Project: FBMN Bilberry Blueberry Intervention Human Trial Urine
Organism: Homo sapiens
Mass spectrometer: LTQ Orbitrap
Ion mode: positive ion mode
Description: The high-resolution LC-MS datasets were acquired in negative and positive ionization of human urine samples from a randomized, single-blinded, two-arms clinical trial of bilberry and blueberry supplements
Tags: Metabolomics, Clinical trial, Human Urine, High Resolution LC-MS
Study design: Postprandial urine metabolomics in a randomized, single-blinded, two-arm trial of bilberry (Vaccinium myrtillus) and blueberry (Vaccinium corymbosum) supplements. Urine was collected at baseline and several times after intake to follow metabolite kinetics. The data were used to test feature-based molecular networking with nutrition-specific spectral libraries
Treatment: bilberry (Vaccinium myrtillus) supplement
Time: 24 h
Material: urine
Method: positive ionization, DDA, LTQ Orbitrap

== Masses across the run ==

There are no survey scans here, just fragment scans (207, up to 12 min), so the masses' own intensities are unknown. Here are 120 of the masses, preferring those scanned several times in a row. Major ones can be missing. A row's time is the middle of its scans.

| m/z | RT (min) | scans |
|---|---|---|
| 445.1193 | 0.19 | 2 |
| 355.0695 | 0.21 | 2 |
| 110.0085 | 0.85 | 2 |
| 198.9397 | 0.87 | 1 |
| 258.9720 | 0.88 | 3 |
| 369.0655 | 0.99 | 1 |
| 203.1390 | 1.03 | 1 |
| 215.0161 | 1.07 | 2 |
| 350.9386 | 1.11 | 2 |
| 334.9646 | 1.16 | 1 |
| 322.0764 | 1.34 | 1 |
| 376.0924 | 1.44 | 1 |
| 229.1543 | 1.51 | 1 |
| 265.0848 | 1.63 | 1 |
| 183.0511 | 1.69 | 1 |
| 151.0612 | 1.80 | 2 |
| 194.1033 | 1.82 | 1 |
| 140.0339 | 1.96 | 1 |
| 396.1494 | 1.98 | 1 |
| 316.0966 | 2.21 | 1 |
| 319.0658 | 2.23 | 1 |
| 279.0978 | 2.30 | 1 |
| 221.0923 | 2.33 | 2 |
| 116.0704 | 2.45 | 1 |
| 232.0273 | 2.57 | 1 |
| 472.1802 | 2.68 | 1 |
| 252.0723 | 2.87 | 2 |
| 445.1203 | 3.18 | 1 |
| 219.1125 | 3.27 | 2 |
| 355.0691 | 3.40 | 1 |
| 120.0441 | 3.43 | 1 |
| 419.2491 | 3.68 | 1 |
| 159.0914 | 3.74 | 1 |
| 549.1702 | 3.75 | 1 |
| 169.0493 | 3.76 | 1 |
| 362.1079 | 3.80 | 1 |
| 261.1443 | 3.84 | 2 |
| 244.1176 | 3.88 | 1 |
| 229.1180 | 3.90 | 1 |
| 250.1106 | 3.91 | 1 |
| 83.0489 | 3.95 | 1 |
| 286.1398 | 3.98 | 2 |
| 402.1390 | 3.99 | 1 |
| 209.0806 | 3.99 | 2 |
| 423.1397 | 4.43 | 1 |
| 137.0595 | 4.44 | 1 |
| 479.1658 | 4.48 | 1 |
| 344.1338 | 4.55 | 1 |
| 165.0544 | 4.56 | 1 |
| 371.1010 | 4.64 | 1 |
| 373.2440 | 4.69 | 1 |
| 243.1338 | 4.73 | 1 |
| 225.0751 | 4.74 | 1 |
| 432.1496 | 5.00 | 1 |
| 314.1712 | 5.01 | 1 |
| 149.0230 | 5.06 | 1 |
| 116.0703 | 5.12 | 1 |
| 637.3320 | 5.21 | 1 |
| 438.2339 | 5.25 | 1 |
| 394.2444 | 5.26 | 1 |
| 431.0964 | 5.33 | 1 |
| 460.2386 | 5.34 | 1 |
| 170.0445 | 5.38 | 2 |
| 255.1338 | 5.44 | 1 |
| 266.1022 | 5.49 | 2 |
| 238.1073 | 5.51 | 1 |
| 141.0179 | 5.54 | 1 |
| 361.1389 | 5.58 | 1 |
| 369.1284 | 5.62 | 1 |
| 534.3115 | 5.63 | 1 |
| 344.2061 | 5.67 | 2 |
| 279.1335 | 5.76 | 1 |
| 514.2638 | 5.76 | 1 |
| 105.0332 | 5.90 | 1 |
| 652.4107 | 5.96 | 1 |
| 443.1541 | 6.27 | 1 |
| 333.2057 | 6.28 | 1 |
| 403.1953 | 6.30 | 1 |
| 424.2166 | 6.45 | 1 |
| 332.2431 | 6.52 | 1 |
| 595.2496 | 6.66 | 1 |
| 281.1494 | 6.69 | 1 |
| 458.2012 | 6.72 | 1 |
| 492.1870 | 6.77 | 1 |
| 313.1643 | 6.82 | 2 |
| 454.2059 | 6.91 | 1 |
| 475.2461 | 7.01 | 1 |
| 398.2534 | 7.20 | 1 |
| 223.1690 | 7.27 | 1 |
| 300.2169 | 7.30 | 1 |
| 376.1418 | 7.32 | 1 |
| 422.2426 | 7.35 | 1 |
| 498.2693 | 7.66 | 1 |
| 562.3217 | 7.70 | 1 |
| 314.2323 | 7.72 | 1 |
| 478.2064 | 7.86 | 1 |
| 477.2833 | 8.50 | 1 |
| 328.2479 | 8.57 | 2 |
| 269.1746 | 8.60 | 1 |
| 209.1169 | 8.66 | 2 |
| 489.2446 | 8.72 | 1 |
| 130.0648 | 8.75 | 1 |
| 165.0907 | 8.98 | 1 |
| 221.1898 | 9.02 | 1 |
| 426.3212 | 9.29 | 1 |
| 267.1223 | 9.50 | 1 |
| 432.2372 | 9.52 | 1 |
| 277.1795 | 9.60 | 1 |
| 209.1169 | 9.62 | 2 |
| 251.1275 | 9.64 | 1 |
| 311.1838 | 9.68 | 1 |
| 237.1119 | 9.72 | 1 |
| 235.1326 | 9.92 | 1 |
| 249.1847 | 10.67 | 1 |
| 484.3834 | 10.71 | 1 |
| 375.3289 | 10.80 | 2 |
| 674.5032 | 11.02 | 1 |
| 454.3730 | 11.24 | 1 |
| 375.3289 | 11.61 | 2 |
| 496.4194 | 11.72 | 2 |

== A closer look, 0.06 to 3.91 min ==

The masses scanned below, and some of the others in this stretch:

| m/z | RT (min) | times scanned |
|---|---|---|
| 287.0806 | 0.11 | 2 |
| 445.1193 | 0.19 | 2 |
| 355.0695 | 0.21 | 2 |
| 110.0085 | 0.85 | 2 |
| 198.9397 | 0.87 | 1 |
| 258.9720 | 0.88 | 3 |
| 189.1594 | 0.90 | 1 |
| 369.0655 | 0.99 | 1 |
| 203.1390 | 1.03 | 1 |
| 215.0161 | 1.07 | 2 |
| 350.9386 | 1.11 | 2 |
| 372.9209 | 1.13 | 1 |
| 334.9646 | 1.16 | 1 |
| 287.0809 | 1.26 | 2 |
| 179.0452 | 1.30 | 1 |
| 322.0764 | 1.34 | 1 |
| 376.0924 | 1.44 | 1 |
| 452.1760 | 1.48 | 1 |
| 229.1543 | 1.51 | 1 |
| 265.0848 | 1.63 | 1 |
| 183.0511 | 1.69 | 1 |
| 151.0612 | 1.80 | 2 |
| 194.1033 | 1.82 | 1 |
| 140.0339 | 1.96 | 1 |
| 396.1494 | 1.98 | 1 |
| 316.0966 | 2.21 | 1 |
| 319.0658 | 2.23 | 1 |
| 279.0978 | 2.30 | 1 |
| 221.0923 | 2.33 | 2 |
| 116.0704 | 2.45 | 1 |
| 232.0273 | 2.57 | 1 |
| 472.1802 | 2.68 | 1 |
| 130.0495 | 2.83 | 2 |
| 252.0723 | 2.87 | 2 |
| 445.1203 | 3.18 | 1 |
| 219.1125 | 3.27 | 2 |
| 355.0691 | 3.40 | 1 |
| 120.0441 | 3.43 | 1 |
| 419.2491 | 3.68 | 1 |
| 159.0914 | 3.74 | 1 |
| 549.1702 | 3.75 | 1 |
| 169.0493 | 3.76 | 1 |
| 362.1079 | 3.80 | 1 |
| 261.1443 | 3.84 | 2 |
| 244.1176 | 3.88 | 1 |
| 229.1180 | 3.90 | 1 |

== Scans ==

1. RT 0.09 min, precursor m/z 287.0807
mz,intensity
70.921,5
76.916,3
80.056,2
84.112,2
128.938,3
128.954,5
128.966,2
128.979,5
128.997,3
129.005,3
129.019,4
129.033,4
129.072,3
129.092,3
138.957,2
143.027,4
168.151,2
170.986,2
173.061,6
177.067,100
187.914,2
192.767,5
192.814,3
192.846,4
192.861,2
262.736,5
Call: Best ion formula, uncertain: C9H21O6P2+. This scan alone may not settle the call.
Structure candidates for C9H20O6P2 [M+H]+, most likely first:
  CCC1(COP(C)(=O)OC)COP(C)(=O)OC1: 0.24
  not listed: 0.76
Annotated peaks:
  177.067 C7H14O3P+ loss of C2H7O3P

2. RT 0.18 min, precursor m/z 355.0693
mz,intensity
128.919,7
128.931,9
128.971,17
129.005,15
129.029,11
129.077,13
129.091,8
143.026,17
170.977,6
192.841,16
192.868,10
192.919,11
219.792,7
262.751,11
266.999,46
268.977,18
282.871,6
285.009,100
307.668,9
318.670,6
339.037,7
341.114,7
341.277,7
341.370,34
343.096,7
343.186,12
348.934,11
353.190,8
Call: Likely siloxane background ion. This scan alone may not settle the call.

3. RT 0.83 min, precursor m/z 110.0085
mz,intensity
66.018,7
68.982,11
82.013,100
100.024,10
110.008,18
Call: Reads as magnesium adduct ion (MgC3H4NO2+).

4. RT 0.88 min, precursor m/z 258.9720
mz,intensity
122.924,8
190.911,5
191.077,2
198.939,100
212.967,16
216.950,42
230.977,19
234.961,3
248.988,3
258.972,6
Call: Likely inorganic or metal-containing ion.

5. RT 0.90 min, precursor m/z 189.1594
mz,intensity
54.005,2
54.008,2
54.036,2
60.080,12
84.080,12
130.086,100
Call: Composition C9H21N2O2+; not identified further.
Structure candidates for C9H20N2O2 [M]+, most likely first:
  Nepsilon,nepsilon,nepsilon-trimethyllysine, C[N+](C)(C)CCCCC(N)C(=O)[O-]: 0.43
  not listed: 0.57
Annotated peaks:
  60.080 C3H10N+ loss of C6H11NO2
  84.080 C5H10N+ loss of C4H11NO2
  130.086 C6H12NO2+ loss of C3H9N

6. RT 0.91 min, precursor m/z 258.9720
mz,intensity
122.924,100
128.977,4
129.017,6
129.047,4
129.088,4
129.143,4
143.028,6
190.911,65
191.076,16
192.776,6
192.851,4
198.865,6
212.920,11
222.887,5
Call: Likely inorganic or metal-containing ion.

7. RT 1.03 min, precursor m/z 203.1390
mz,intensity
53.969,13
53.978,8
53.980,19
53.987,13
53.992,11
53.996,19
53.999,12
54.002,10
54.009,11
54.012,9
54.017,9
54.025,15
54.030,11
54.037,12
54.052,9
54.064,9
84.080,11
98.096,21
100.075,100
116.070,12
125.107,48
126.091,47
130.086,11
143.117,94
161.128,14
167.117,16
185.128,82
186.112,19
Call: C9H19N2O3+; most likely C9H18N2O3 as [M+H]+. No structure assigned.
Annotated peaks:
  84.080 C5H10N+ loss of C4H9NO3
  98.096 C6H12N+ loss of C3H7NO3
  100.075 C5H10NO+ loss of C4H9NO2
  116.070 C5H10NO2+ loss of C4H9NO
  125.107 C7H13N2+ loss of C2H6O3
  126.091 C7H12NO+ loss of C2H7NO2
  130.086 C6H12NO2+ loss of C3H7NO
  143.117 C7H15N2O+ loss of C2H4O2
  161.128 C7H17N2O2+ loss of C2H2O
  167.117 C9H15N2O+ loss of 2 H2O
  185.128 C9H17N2O2+ loss of H2O
  186.112 C9H16NO3+ loss of NH3

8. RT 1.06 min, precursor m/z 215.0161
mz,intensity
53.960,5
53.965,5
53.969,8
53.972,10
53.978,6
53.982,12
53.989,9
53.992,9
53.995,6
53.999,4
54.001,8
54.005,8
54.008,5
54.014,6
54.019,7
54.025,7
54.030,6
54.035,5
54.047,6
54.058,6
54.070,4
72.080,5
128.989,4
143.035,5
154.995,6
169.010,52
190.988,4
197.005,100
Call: C6H8NaO7+; most likely C6H8O7 as [M+Na]+. No structure assigned.
Structure candidates for C6H8O7 [M+Na]+, most likely first:
  Citric acid, O=C(O)CC(O)(CC(=O)O)C(=O)O: 0.10
  not listed: 0.90
Annotated peaks:
  154.995 C4H4NaO5+ loss of C2H4O2
  169.010 C5H6NaO5+ loss of CH2O2
  197.005 C6H6NaO6+ loss of H2O

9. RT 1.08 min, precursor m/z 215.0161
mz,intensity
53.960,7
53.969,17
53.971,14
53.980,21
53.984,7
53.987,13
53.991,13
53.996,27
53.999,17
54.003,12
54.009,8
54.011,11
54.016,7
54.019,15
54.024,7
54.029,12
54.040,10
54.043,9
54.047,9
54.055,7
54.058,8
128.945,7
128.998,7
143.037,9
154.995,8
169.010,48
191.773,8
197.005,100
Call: C6H8NaO7+; most likely C6H8O7 as [M+Na]+. No structure assigned. Some main peaks are unassigned, so the spectrum may be mixed.

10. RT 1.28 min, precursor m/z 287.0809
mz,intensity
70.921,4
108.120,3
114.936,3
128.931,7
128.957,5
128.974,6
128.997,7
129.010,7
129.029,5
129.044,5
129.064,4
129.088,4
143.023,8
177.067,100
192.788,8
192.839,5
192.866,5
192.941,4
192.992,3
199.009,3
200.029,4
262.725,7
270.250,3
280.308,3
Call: Best ion formula, uncertain: C9H21O6P2+. This scan alone may not settle the call.
Structure candidates for C9H20O6P2 [M+H]+, most likely first:
  CCC1(COP(C)(=O)OC)COP(C)(=O)OC1: 0.29
  not listed: 0.71
Annotated peaks:
  128.974 C4H2O3P+
  177.067 C7H14O3P+ loss of C2H7O3P

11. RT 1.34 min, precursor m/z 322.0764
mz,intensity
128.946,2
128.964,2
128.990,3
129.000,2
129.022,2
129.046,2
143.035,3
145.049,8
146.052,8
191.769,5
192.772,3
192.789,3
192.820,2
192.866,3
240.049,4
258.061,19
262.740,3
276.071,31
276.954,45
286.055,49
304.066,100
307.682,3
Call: C11H16NO10+; most likely C11H15NO10 as [M+H]+. No structure assigned. Likely class: Carboxylic acids and derivatives.
Annotated peaks:
  145.049 C6H9O4+ loss of C5H7NO6
  258.061 C10H12NO7+ loss of CH2O2 + H2O
  276.071 C10H14NO8+ loss of CH2O2
  286.055 C11H12NO8+ loss of 2 H2O
  304.066 C11H14NO9+ loss of H2O

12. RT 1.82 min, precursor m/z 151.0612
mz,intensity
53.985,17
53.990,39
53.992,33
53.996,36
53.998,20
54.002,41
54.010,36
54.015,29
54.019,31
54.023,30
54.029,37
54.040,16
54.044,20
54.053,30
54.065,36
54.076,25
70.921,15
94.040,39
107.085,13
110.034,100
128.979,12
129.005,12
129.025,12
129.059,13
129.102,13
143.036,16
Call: Composition C6H7N4O+; not identified further. Some main peaks are unassigned, so the spectrum may be mixed.

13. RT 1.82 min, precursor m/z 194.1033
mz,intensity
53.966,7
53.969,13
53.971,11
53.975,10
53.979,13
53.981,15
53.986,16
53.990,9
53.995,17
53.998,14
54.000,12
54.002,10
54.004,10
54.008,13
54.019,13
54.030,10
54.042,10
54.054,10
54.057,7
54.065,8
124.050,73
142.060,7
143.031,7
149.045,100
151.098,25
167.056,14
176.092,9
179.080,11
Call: C8H12N5O+; most likely C8H11N5O as [M+H]+. No structure assigned. Likely class: Imidazopyrimidines.
Annotated peaks:
  53.998 C2NO+ loss of C6H12N4
  124.050 C5H6N3O+ loss of C3H6N2
  149.045 C6H5N4O+ loss of C2H7N
  151.098 C7H11N4+ loss of HNCO
  176.092 C8H10N5+ loss of H2O
  179.080 C7H9N5O+•

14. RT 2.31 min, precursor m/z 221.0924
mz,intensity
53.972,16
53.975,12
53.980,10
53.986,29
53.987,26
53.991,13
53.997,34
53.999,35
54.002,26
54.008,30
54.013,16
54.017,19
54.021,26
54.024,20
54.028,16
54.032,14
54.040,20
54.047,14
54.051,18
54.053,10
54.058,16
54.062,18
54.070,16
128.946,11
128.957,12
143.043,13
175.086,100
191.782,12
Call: [M+H]+ of C11H12N2O3; a weak lead is 5-hydroxy-l-tryptophan, NC(Cc1c[nH]c2ccc(O)cc12)C(=O)O or something close to it. Some main peaks are unassigned, so the spectrum may be mixed.

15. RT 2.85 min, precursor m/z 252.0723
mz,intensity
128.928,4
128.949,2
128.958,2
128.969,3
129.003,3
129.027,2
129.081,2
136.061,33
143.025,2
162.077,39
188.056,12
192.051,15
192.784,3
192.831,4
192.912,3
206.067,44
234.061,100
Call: Tentatively 2-(9H-purin-6-ylamino)butanedioic acid, O=C(O)CC(Nc1ncnc2[nH]cnc12)C(=O)O (C9H9N5O4, [M+H]+). Likely class: Carboxylic acids and derivatives.
Structure candidates for C9H9N5O4 [M+H]+, most likely first:
  2-(9H-purin-6-ylamino)butanedioic acid, O=C(O)CC(Nc1ncnc2[nH]cnc12)C(=O)O: 0.65
  not listed: 0.35
Annotated peaks:
  136.061 C5H6N5+ loss of C4H4O4
  162.077 C7H8N5+ loss of C2H2O4
  188.056 C8H6N5O+ loss of CH2O2 + H2O
  192.051 C7H6N5O2+ loss of C2H4O2
  206.067 C8H8N5O2+ loss of CH2O2
  234.061 C9H8N5O3+ loss of H2O

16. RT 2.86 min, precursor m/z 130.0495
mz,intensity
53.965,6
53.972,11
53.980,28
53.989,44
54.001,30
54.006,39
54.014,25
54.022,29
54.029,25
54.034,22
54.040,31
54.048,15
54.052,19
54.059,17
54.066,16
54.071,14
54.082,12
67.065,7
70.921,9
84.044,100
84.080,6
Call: Composition C5H8NO3+; not identified further. This scan alone may not settle the call. Some main peaks are unassigned, so the spectrum may be mixed.

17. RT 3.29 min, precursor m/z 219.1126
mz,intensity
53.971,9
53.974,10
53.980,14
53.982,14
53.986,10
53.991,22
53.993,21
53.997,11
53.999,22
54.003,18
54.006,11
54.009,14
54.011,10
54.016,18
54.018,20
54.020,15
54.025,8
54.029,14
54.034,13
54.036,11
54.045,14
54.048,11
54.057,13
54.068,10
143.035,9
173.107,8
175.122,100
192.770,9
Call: C12H15N2O2+; most likely C12H14N2O2 as [M+H]+. No structure assigned. Some main peaks are unassigned, so the spectrum may be mixed.

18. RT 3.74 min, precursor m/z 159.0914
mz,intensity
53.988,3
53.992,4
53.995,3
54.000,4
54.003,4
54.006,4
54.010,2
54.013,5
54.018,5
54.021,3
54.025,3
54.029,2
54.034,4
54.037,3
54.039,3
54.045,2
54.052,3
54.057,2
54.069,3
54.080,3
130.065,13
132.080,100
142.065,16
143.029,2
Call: C10H11N2+; most likely C10H10N2 as [M+H]+. No structure assigned. This scan alone may not settle the call.
Annotated peaks:
  130.065 C9H8N+ loss of CH3N
  132.080 C9H10N+ loss of HCN
  142.065 C10H8N+ loss of NH3

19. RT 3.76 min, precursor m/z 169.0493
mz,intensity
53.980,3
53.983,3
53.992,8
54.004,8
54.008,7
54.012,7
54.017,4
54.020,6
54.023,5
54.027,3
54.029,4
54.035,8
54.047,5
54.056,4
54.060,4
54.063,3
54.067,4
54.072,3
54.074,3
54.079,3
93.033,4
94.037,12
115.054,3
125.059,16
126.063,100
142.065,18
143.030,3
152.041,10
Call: C8H9O4+; most likely C8H8O4 as [M+H]+. No structure assigned. Some main peaks are unassigned, so the spectrum may be mixed.

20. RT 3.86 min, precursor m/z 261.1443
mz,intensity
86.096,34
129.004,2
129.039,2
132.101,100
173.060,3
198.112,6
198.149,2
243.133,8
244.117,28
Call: [M+H]+ of C11H20N2O5; a weak lead is 2-[[(4S)-4-amino-4-carboxybutanoyl]amino]hexanoic acid, CCCCC(NC(=O)CCC(N)C(=O)O)C(=O)O or something close to it. Likely class: Carboxylic acids and derivatives.
Annotated peaks:
  86.096 C5H12N+ loss of C6H9NO5
  132.101 C6H14NO2+ loss of C5H7NO3
  198.112 C10H16NO3+ loss of CH5NO2
  243.133 C11H19N2O4+ loss of H2O
  244.117 C11H18NO5+ loss of NH3

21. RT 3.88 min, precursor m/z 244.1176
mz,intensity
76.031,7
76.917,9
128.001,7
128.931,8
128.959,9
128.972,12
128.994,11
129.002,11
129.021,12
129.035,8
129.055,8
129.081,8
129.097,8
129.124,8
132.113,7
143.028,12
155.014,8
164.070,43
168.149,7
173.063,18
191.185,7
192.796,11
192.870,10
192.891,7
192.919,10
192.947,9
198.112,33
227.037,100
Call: Comes out with scan 20, and the two masses fit one molecule, C11H20N2O5, as [M+H]+ there and [M+H-NH3]+ here. The ion is then C11H18NO5+.

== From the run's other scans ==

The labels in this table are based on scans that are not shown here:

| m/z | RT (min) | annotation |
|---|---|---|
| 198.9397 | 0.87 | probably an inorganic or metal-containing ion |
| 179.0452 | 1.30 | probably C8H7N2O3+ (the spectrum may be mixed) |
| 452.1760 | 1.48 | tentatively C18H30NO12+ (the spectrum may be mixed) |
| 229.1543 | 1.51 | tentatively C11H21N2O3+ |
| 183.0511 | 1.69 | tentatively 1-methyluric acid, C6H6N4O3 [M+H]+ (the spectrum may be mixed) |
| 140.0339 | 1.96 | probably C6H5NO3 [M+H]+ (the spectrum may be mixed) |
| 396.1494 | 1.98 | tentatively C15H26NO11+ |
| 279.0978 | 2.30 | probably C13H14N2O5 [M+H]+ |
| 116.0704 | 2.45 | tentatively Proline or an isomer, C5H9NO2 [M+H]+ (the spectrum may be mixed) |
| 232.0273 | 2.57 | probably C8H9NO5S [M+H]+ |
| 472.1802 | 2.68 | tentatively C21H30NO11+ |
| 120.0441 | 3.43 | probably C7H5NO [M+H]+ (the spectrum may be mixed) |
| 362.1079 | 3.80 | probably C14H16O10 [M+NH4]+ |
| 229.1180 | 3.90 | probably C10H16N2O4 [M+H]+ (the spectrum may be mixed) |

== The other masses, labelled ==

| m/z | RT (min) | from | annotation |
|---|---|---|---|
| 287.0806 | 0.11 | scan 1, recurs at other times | tentatively C9H21O6P2+ (perhaps background, or a peak's tail) |
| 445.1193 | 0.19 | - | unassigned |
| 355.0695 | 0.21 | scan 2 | probably a siloxane background ion |
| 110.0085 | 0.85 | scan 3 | probably a magnesium adduct ion |
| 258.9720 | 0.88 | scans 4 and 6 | probably an inorganic or metal-containing ion |
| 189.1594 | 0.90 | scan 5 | C9H21N2O2+ |
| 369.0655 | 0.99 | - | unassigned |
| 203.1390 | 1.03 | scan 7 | probably C9H18N2O3 [M+H]+ |
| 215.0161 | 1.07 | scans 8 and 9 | probably C6H8O7 [M+Na]+ |
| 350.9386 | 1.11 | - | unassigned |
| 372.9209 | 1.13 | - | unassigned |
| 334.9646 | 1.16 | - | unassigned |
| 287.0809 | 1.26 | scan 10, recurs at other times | tentatively C9H21O6P2+ (perhaps background, or a peak's tail) |
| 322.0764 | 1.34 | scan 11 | probably C11H15NO10 [M+H]+ |
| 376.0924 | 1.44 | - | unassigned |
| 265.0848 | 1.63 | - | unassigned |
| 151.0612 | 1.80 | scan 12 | probably C6H7N4O+ (the spectrum may be mixed) |
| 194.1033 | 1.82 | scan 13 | probably C8H11N5O [M+H]+ |
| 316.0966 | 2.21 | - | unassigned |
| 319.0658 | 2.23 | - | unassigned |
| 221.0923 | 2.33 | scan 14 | tentatively 5-hydroxy-l-tryptophan or an isomer, C11H12N2O3 [M+H]+ (the spectrum may be mixed) |
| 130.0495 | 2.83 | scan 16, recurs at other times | probably C5H8NO3+ (the spectrum may be mixed) (perhaps background, or a peak's tail) |
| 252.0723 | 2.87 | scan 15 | tentatively 2-(9H-purin-6-ylamino)butanedioic acid, C9H9N5O4 [M+H]+ |
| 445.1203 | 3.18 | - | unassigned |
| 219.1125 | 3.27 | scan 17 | probably C12H14N2O2 [M+H]+ (the spectrum may be mixed) |
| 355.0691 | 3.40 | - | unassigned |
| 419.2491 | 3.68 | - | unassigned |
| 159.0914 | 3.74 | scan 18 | probably C10H10N2 [M+H]+ |
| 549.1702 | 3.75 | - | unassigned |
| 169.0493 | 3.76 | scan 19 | probably C8H8O4 [M+H]+ (the spectrum may be mixed) |
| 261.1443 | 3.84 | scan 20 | tentatively 2-[[(4S)-4-amino-4-carboxybutanoyl]amino]hexanoic acid or an isomer, C11H20N2O5 [M+H]+ |
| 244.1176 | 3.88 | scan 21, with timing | probably [M+H-NH3]+ of the molecule that gives 261.1443 (C11H20N2O5) |

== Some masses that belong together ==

- At 3.84 min, 2 masses probably come from one molecule, tentatively 2-[[(4S)-4-amino-4-carboxybutanoyl]amino]hexanoic acid or an isomer (C11H20N2O5): 261.1443 [M+H]+ and 244.1176 [M+H-NH3]+.